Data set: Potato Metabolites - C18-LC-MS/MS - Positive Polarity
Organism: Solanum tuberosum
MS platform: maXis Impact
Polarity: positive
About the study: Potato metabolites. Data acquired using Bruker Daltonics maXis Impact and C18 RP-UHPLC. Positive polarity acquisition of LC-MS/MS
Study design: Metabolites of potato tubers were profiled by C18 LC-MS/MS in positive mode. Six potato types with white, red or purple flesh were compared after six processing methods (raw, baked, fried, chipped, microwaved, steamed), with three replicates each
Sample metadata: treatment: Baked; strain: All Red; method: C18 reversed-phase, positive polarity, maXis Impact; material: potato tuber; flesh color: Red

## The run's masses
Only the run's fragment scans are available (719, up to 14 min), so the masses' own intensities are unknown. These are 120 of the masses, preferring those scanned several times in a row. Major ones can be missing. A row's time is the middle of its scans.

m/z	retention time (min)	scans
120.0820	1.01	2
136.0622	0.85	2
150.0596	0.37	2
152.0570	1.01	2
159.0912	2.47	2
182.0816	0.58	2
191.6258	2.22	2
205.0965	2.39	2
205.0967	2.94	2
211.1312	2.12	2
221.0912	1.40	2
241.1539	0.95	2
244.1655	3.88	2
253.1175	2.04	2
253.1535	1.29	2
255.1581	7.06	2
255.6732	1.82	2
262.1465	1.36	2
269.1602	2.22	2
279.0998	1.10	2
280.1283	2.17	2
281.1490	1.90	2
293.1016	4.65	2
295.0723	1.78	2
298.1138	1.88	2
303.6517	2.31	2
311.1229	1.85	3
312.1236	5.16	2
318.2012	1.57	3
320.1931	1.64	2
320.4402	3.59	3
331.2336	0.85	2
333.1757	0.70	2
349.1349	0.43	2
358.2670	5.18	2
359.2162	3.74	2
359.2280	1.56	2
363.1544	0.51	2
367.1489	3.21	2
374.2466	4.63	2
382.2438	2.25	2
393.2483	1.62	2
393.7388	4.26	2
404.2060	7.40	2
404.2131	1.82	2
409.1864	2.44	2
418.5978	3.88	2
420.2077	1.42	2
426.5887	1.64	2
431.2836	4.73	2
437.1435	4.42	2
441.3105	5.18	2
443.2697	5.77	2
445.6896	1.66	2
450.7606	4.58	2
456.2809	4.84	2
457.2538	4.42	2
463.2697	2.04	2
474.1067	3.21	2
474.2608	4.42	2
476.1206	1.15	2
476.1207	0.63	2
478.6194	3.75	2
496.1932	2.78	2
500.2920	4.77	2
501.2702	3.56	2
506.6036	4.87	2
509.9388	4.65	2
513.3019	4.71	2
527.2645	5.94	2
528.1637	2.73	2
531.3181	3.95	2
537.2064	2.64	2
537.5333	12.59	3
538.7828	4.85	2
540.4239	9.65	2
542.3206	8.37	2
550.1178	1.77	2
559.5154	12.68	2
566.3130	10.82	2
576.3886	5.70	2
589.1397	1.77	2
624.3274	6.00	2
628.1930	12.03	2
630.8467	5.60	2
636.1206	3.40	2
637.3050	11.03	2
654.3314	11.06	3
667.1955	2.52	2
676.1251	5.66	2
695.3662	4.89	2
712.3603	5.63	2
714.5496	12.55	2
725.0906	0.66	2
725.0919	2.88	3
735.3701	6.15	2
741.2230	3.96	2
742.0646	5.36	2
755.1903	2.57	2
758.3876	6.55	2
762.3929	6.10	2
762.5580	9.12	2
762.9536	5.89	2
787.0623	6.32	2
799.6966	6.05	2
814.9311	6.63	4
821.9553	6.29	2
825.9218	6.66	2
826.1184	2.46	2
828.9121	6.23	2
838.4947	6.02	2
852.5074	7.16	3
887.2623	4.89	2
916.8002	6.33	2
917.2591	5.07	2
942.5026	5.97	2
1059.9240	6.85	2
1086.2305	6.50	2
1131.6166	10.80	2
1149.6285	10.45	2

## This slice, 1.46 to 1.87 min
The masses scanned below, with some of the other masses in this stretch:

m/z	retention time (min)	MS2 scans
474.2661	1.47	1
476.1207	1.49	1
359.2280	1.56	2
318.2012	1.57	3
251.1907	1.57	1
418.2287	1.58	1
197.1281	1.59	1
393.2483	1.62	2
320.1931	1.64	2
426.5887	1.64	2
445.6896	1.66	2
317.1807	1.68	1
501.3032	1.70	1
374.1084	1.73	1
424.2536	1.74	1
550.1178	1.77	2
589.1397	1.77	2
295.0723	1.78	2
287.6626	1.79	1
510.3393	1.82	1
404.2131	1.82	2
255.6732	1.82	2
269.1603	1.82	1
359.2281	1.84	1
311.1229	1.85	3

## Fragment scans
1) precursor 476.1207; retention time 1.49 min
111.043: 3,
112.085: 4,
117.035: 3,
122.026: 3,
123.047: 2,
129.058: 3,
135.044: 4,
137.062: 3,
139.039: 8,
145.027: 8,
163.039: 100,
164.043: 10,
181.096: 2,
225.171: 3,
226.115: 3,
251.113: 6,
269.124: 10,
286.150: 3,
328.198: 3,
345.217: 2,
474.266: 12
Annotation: Tentative composition C19H26NO11S+.
Annotated peaks: 269.124: C10H21O8+ | 251.113: C10H19O7+ | 163.039: C9H7O3+ | 145.027: C9H5O2+ | 139.039: C7H7O3+

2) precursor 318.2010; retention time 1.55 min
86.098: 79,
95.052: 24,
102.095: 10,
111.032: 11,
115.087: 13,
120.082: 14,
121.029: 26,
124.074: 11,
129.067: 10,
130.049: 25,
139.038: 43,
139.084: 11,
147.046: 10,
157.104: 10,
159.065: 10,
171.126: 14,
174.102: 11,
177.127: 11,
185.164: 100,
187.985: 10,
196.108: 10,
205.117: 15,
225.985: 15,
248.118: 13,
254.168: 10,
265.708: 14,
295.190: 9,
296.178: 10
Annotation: Tentative composition C14H28N3O5+. This spectrum alone may not be enough to confirm it.
Annotated peaks: 205.117: C8H17N2O4+ loss of C6H11NO | 196.108: C11H16O3+• | 185.164: C10H21N2O+ loss of C4H7NO4 | 177.127: C12H17O+ | 174.102: C10H12N3+ | 159.065: C7H11O4+ loss of C7H17N3O | 139.038: C7H7O3+ | 121.029: C7H5O2+ | 115.087: C5H11N2O+ | 111.032: C5H5NO2+•

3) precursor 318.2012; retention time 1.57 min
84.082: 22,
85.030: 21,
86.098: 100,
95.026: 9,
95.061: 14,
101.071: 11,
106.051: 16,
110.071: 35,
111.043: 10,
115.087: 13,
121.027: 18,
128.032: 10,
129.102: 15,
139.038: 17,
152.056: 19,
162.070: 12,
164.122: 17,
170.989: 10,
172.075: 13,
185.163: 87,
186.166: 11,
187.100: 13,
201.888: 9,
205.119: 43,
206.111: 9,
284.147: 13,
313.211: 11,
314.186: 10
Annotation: Fragments with one fitting formula: 115.087 C5H11N2O+, 101.071 C4H9N2O+, 95.061 C5H7N2+.

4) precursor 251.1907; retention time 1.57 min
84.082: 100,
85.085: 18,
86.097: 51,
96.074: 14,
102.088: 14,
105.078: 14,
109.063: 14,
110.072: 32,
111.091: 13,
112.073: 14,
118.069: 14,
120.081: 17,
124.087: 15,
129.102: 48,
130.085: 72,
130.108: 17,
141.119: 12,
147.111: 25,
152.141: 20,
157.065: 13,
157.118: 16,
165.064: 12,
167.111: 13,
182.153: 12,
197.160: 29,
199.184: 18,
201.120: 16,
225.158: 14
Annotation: Losses from the precursor: 3 H2O to 197.160. Fragments with one fitting formula: 86.097 C5H12N+.

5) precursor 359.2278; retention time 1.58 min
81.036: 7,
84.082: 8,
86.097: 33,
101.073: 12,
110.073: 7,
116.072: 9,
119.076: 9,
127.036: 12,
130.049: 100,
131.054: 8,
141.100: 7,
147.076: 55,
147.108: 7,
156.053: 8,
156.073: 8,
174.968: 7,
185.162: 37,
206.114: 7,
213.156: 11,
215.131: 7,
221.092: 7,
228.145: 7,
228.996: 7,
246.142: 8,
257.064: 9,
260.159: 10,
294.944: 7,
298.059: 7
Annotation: Tentative composition C16H31N4O5+.
Annotated peaks: 206.114: C7H16N3O4+ loss of C9H15NO | 147.076: C5H11N2O3+ | 130.049: C5H8NO3+ | 86.097: C5H12N+
Chance of each structure for C16H30N4O5 [M+H]+: Leu-Val-Gln, CC(C)CC(N)C(=O)NC(C(=O)NC(CCC(N)=O)C(=O)O)C(C)C, p=15% | Val-Ile-Gln, CCC(C)C(NC(=O)C(N)C(C)C)C(=O)NC(CCC(N)=O)C(=O)O, p=13% | Val-Leu-Gln, CC(C)CC(NC(=O)C(N)C(C)C)C(=O)NC(CCC(N)=O)C(=O)O, p=11% | Ile-Val-Gln, CCC(C)C(N)C(=O)NC(C(=O)NC(CCC(N)=O)C(=O)O)C(C)C, p=6% | something else, p=55%

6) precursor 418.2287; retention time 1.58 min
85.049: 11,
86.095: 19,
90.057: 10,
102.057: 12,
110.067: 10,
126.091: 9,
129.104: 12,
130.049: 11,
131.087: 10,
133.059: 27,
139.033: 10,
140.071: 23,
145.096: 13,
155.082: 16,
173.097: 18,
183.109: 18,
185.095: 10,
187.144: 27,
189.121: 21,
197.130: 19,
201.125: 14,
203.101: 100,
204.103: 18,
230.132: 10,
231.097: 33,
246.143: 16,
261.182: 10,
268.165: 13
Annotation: Fragments with one fitting formula: 145.096 C6H13N2O2+, 140.071 C7H10NO2+, 130.049 C5H8NO3+.

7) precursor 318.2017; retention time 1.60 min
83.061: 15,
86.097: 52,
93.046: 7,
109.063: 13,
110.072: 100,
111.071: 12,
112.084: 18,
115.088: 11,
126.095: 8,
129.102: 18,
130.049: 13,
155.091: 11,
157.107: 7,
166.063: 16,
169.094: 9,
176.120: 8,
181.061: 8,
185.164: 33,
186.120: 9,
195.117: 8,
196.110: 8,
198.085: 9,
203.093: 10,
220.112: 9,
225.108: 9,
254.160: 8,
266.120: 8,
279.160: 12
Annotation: Tentative composition C14H28N3O5+. This spectrum alone may not be enough to confirm it.
Annotated peaks: 185.164: C10H21N2O+ loss of C4H7NO4 | 110.072: C5H8N3+ | 109.063: C5H7N3+• | 93.046: C5H5N2+ | 86.097: C5H12N+ | 83.061: C4H7N2+

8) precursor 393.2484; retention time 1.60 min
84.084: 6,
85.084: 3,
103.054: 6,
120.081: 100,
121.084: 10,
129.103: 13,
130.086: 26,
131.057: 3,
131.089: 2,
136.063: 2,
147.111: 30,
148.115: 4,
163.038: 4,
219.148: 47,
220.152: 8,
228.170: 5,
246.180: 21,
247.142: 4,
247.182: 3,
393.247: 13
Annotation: [M+H]+ of C20H32N4O4; a weak lead is phenylalanylvalyllysine, CC(C)C(NC(=O)C(N)Cc1ccccc1)C(=O)NC(CCCCN)C(=O)O or something close to it. Class: Polypeptides.
Annotated peaks: 393.247: C20H33N4O4+ (precursor) | 246.180: C11H24N3O3+ loss of C9H9NO | 228.170: C11H22N3O2+ loss of C9H11NO2 | 219.148: C13H19N2O+ loss of C7H14N2O3 | 130.086: C6H12NO2+ | 103.054: C8H7+

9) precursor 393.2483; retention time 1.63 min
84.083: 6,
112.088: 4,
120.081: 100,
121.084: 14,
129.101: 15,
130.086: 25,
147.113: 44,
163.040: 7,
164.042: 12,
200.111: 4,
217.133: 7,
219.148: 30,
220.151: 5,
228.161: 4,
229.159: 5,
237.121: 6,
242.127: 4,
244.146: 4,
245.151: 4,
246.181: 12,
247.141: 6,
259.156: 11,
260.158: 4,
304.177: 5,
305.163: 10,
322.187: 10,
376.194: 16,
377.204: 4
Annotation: [M+H]+ of C20H32N4O4; a weak lead is phenylalanylvalyllysine, CC(C)C(NC(=O)C(N)Cc1ccccc1)C(=O)NC(CCCCN)C(=O)O or something close to it. Class: Polypeptides.
Annotated peaks: 305.163: C17H23NO4+• | 259.156: C14H19N4O+ loss of C6H14O3 | 247.141: C9H19N4O4+ loss of C11H14 | 246.181: C11H24N3O3+ loss of C9H9NO | 229.159: C16H21O+ loss of C4H12N4O3 | 217.133: C13H17N2O+ loss of C7H16N2O3 | 163.040: C9H7O3+ | 147.113: C6H15N2O2+ | 130.086: C6H12NO2+

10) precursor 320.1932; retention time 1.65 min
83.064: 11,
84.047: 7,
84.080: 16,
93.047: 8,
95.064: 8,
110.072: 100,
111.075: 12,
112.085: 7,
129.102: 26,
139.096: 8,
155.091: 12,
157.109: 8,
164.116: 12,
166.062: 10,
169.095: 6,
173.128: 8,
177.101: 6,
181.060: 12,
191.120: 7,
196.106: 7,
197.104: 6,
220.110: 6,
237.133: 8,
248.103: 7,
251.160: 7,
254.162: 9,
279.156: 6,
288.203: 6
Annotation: Fragments with one fitting formula: 84.080 C5H10N+.

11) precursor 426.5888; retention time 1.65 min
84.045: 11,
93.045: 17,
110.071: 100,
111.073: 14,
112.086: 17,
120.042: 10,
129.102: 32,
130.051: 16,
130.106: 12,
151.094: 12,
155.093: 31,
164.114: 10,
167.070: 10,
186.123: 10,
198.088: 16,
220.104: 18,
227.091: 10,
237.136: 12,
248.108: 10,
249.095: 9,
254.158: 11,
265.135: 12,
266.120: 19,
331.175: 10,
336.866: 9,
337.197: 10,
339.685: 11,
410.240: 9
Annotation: Fragments with one fitting formula: 93.045 C5H5N2+, 84.045 C4H6NO+.

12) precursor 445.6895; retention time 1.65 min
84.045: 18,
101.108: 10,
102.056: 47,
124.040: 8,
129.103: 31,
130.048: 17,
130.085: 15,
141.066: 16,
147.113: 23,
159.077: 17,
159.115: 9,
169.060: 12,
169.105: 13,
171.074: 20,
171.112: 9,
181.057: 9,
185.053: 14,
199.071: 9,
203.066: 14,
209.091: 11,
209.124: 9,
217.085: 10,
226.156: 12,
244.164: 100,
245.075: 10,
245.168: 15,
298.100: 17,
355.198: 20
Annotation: Fragments with one fitting formula: 169.060 C7H9N2O3+, 147.113 C6H15N2O2+, 124.040 C6H6NO2+, 101.108 C5H13N2+.

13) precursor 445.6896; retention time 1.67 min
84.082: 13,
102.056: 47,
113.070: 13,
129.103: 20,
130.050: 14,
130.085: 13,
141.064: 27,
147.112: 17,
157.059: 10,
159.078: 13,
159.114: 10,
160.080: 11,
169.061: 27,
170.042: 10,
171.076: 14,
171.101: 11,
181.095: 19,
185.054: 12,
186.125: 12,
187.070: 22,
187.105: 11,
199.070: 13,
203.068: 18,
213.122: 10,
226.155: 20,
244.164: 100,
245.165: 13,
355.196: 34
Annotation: Fragments with one fitting formula: 171.076 C7H11N2O3+, 130.050 C5H8NO3+, 113.070 C5H9N2O+, 84.082 C5H10N+.

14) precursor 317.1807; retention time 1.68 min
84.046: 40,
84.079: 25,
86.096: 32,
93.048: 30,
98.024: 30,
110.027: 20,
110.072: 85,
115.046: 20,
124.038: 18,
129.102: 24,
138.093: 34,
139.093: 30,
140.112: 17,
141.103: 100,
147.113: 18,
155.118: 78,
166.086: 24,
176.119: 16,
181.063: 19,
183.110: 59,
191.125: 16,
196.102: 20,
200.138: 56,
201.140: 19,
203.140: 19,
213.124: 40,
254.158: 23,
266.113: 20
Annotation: Tentative composition C13H25N4O5+. This spectrum alone may not be enough to confirm it.
Annotated peaks: 213.124: C10H17N2O3+ loss of C3H8N2O2 | 203.140: C9H19N2O3+ loss of C4H6N2O2 | 200.138: C9H18N3O2+ loss of C4H7NO3 | 176.119: C10H14N3+ | 166.086: C9H12NO2+ loss of C4H13N3O3 | 155.118: C8H15N2O+ loss of C5H10N2O4 | 147.113: C6H15N2O2+ loss of C7H10N2O3 | 141.103: C7H13N2O+ loss of C6H12N2O4 | 124.038: C4H4N4O+• | 110.072: C5H8N3+ | 98.024: C4H4NO2+ | 86.096: C5H12N+

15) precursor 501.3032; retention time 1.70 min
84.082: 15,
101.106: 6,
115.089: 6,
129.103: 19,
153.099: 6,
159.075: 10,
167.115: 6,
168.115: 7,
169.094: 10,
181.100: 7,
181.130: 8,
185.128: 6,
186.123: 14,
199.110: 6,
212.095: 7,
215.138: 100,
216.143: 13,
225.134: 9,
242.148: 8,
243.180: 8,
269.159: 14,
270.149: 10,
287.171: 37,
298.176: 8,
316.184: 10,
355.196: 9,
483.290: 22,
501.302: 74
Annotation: Ion C22H41N6O7+, likely [M+H]+ of C22H40N6O7; structure open. A better scan would help confirm this.
Annotated peaks: 501.302: C22H41N6O7+ (precursor) | 483.290: C22H39N6O6+ loss of H2O | 355.196: C16H27N4O5+ loss of C6H14N2O2 | 298.176: C14H24N3O4+ | 287.171: C12H23N4O4+ | 270.149: C17H20NO2+ | 269.159: C11H25O7+ | 243.180: C11H23N4O2+ | 215.138: C10H19N2O3+ | 185.128: C9H17N2O2+ | 181.130: C5H17N4O3+ | 181.100: C14H13+ | 167.115: C4H15N4O3+

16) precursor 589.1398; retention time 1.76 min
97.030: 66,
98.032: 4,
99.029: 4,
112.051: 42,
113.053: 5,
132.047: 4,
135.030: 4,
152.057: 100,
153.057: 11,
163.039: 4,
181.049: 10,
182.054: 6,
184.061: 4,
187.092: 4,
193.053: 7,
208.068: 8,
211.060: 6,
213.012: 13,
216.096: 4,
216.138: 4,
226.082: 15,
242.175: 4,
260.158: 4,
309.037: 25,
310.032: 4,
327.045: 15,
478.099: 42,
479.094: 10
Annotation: [M+H]+ of C19H25N8O12P; a weak lead is Nc1ccn(C2OC(COP(=O)(O)OC3C(CO)OC(n4cnc5c(=O)[nH]c(N)nc54)C3O)C(O)C2O)c(=O)n1 or something close to it.
Annotated peaks: 152.057: C5H6N5O+ | 112.051: C4H6N3O+
Chance of each structure for C19H25N8O12P [M+H]+: Nc1ccn(C2OC(COP(=O)(O)OC3C(CO)OC(n4cnc5c(=O)[nH]c(N)nc54)C3O)C(O)C2O)c(=O)n1, p=14% | N=c1ccn(C2OC(CO)C(O)C2OP(=O)(O)OCC2OC(n3cnc4c(O)nc(=N)[nH]c43)C(O)C2O)c(O)n1, p=12% | Nc1ccn(C2OC(CO)C(OP(=O)(O)OCC3OC(n4cnc5c(=O)[nH]c(N)nc54)C(O)C3O)C2O)c(=O)n1, p=6% | something else, p=68%

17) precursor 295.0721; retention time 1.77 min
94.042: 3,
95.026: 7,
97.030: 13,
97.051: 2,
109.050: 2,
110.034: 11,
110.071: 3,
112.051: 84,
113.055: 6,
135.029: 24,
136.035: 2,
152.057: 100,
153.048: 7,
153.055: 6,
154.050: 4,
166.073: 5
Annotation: Fragments with one fitting formula: 153.055 C8H9O3+, 110.034 C4H4N3O+.

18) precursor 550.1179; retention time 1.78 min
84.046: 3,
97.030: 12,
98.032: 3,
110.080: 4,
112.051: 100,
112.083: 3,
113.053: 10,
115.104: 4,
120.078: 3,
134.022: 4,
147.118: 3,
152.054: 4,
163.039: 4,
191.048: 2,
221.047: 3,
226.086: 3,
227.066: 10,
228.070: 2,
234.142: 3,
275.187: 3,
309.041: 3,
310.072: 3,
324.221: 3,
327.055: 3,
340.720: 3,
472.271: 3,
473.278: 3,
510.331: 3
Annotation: [M+H]+ of C18H24N5O13P; a weak lead is Nc1ccn(C2OC(COP(=O)(O)OC3C(O)C(CO)OC3n3ccc(=O)[nH]c3=O)C(O)C2O)c(=O)n1 or something close to it. Class: Pyrimidine nucleotides.
Annotated peaks: 227.066: C9H11N2O5+ | 163.039: C9H7O3+ | 112.051: C4H6N3O+

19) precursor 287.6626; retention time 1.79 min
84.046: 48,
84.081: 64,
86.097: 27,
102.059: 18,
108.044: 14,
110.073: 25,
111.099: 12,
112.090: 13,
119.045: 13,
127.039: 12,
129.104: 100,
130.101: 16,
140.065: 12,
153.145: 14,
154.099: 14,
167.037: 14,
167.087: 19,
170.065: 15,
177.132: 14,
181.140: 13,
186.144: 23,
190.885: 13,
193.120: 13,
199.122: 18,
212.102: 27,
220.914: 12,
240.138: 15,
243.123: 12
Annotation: Fragments with one fitting formula: 86.097 C5H12N+, 84.081 C5H10N+.

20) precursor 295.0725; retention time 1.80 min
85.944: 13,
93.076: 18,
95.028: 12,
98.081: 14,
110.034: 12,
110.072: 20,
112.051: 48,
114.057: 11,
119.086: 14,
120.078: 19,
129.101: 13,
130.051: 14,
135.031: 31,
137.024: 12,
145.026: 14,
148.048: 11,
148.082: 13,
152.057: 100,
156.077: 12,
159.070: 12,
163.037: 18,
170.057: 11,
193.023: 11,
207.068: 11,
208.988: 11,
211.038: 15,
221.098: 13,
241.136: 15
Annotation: Unknown.

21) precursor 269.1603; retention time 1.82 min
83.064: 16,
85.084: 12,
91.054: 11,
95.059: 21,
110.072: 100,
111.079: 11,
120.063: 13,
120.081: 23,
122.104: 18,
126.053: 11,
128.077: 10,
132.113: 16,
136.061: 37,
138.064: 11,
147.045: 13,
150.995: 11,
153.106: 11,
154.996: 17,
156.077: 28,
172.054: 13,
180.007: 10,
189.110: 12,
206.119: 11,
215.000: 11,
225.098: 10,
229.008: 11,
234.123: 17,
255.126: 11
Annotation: Losses from the precursor: H2O + NH3 to 234.123. Fragments with one fitting formula: 132.113 C5H14N3O+, 91.054 C7H7+.

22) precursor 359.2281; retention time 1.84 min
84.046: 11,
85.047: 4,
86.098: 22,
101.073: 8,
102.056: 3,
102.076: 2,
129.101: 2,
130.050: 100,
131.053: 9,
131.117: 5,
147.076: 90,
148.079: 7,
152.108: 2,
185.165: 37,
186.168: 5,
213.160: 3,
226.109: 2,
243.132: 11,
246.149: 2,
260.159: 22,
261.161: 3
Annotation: [M+H]+ of C16H30N4O5; a weak lead is Val-Ile-Gln, CCC(C)C(NC(=O)C(N)C(C)C)C(=O)NC(CCC(N)=O)C(=O)O or something close to it.
Annotated peaks: 260.159: C11H22N3O4+ loss of C5H9NO | 185.165: C10H21N2O+ loss of C6H10N2O4 | 147.076: C5H11N2O3+ | 131.117: C6H15N2O+ | 130.050: C5H8NO3+

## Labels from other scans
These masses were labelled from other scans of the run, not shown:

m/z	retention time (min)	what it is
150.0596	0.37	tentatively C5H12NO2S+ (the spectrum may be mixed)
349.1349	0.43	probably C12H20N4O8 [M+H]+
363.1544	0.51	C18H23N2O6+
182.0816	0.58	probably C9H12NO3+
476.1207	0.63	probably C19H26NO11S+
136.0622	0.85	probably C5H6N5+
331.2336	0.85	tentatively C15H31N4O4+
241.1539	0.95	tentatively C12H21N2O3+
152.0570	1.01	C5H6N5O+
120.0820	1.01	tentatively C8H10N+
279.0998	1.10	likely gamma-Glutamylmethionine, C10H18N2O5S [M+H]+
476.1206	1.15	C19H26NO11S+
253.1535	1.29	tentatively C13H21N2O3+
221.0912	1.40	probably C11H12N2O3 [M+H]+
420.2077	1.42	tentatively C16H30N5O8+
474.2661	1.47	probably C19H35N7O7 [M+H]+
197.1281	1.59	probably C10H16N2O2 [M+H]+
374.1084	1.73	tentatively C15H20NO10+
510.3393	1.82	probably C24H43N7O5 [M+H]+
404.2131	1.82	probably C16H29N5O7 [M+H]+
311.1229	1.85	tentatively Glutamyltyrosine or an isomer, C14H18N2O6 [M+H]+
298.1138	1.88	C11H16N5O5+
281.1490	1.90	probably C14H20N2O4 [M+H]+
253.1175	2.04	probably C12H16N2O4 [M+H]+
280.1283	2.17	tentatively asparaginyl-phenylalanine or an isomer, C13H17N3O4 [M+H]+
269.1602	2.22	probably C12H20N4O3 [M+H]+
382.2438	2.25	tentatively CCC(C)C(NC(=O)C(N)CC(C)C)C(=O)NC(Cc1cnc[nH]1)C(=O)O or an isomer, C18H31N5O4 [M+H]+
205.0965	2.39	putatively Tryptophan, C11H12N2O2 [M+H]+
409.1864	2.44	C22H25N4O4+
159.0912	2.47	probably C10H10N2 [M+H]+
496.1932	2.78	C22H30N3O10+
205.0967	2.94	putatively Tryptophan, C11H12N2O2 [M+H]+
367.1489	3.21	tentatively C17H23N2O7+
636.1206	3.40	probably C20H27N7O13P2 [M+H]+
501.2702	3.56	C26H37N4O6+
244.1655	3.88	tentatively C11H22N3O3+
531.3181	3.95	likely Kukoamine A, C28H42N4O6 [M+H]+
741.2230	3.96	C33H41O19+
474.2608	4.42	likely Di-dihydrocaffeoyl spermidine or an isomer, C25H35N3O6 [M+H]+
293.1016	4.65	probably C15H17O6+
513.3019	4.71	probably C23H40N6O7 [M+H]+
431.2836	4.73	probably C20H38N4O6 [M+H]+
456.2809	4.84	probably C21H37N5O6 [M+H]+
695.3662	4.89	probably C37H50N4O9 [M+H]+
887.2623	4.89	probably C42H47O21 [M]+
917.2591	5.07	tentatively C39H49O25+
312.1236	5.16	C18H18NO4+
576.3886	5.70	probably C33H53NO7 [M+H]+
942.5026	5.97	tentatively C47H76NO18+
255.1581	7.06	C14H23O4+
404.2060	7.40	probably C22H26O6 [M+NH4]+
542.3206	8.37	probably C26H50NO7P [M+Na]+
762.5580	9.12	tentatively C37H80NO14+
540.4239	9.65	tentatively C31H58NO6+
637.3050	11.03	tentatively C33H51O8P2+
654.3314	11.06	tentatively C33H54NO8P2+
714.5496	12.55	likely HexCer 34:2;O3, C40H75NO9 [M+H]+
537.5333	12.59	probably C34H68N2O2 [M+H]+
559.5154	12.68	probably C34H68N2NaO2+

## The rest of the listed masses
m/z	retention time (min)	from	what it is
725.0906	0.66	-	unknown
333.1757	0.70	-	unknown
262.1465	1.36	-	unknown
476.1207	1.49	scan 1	tentatively C19H26NO11S+
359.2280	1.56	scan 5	tentatively C16H31N4O5+
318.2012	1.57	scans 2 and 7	tentatively C14H28N3O5+
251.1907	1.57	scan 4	unknown
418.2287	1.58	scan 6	unknown
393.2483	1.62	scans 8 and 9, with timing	tentatively phenylalanylvalyllysine or an isomer, C20H32N4O4 [M+H]+, though it may just be [2M+H]+ of the molecule that gives 197.1281 (C10H16N2O2)
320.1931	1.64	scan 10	unknown
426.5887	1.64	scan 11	unknown
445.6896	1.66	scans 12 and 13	unknown
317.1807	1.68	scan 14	tentatively C13H25N4O5+
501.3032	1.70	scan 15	probably C22H40N6O7 [M+H]+
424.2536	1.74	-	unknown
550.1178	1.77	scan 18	tentatively Nc1ccn(C2OC(COP(=O)(O)OC3C(O)C(CO)OC3n3ccc(=O)[nH]c3=O)C(O)C2O)c(=O)n1 or an isomer, C18H24N5O13P [M+H]+
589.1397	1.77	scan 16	tentatively Nc1ccn(C2OC(COP(=O)(O)OC3C(CO)OC(n4cnc5c(=O)[nH]c(N)nc54)C3O)C(O)C2O)c(=O)n1 or an isomer, C19H25N8O12P [M+H]+
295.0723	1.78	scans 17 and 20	unknown
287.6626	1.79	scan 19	unknown
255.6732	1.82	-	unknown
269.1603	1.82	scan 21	unknown
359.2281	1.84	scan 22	tentatively Val-Ile-Gln or an isomer, C16H30N4O5 [M+H]+
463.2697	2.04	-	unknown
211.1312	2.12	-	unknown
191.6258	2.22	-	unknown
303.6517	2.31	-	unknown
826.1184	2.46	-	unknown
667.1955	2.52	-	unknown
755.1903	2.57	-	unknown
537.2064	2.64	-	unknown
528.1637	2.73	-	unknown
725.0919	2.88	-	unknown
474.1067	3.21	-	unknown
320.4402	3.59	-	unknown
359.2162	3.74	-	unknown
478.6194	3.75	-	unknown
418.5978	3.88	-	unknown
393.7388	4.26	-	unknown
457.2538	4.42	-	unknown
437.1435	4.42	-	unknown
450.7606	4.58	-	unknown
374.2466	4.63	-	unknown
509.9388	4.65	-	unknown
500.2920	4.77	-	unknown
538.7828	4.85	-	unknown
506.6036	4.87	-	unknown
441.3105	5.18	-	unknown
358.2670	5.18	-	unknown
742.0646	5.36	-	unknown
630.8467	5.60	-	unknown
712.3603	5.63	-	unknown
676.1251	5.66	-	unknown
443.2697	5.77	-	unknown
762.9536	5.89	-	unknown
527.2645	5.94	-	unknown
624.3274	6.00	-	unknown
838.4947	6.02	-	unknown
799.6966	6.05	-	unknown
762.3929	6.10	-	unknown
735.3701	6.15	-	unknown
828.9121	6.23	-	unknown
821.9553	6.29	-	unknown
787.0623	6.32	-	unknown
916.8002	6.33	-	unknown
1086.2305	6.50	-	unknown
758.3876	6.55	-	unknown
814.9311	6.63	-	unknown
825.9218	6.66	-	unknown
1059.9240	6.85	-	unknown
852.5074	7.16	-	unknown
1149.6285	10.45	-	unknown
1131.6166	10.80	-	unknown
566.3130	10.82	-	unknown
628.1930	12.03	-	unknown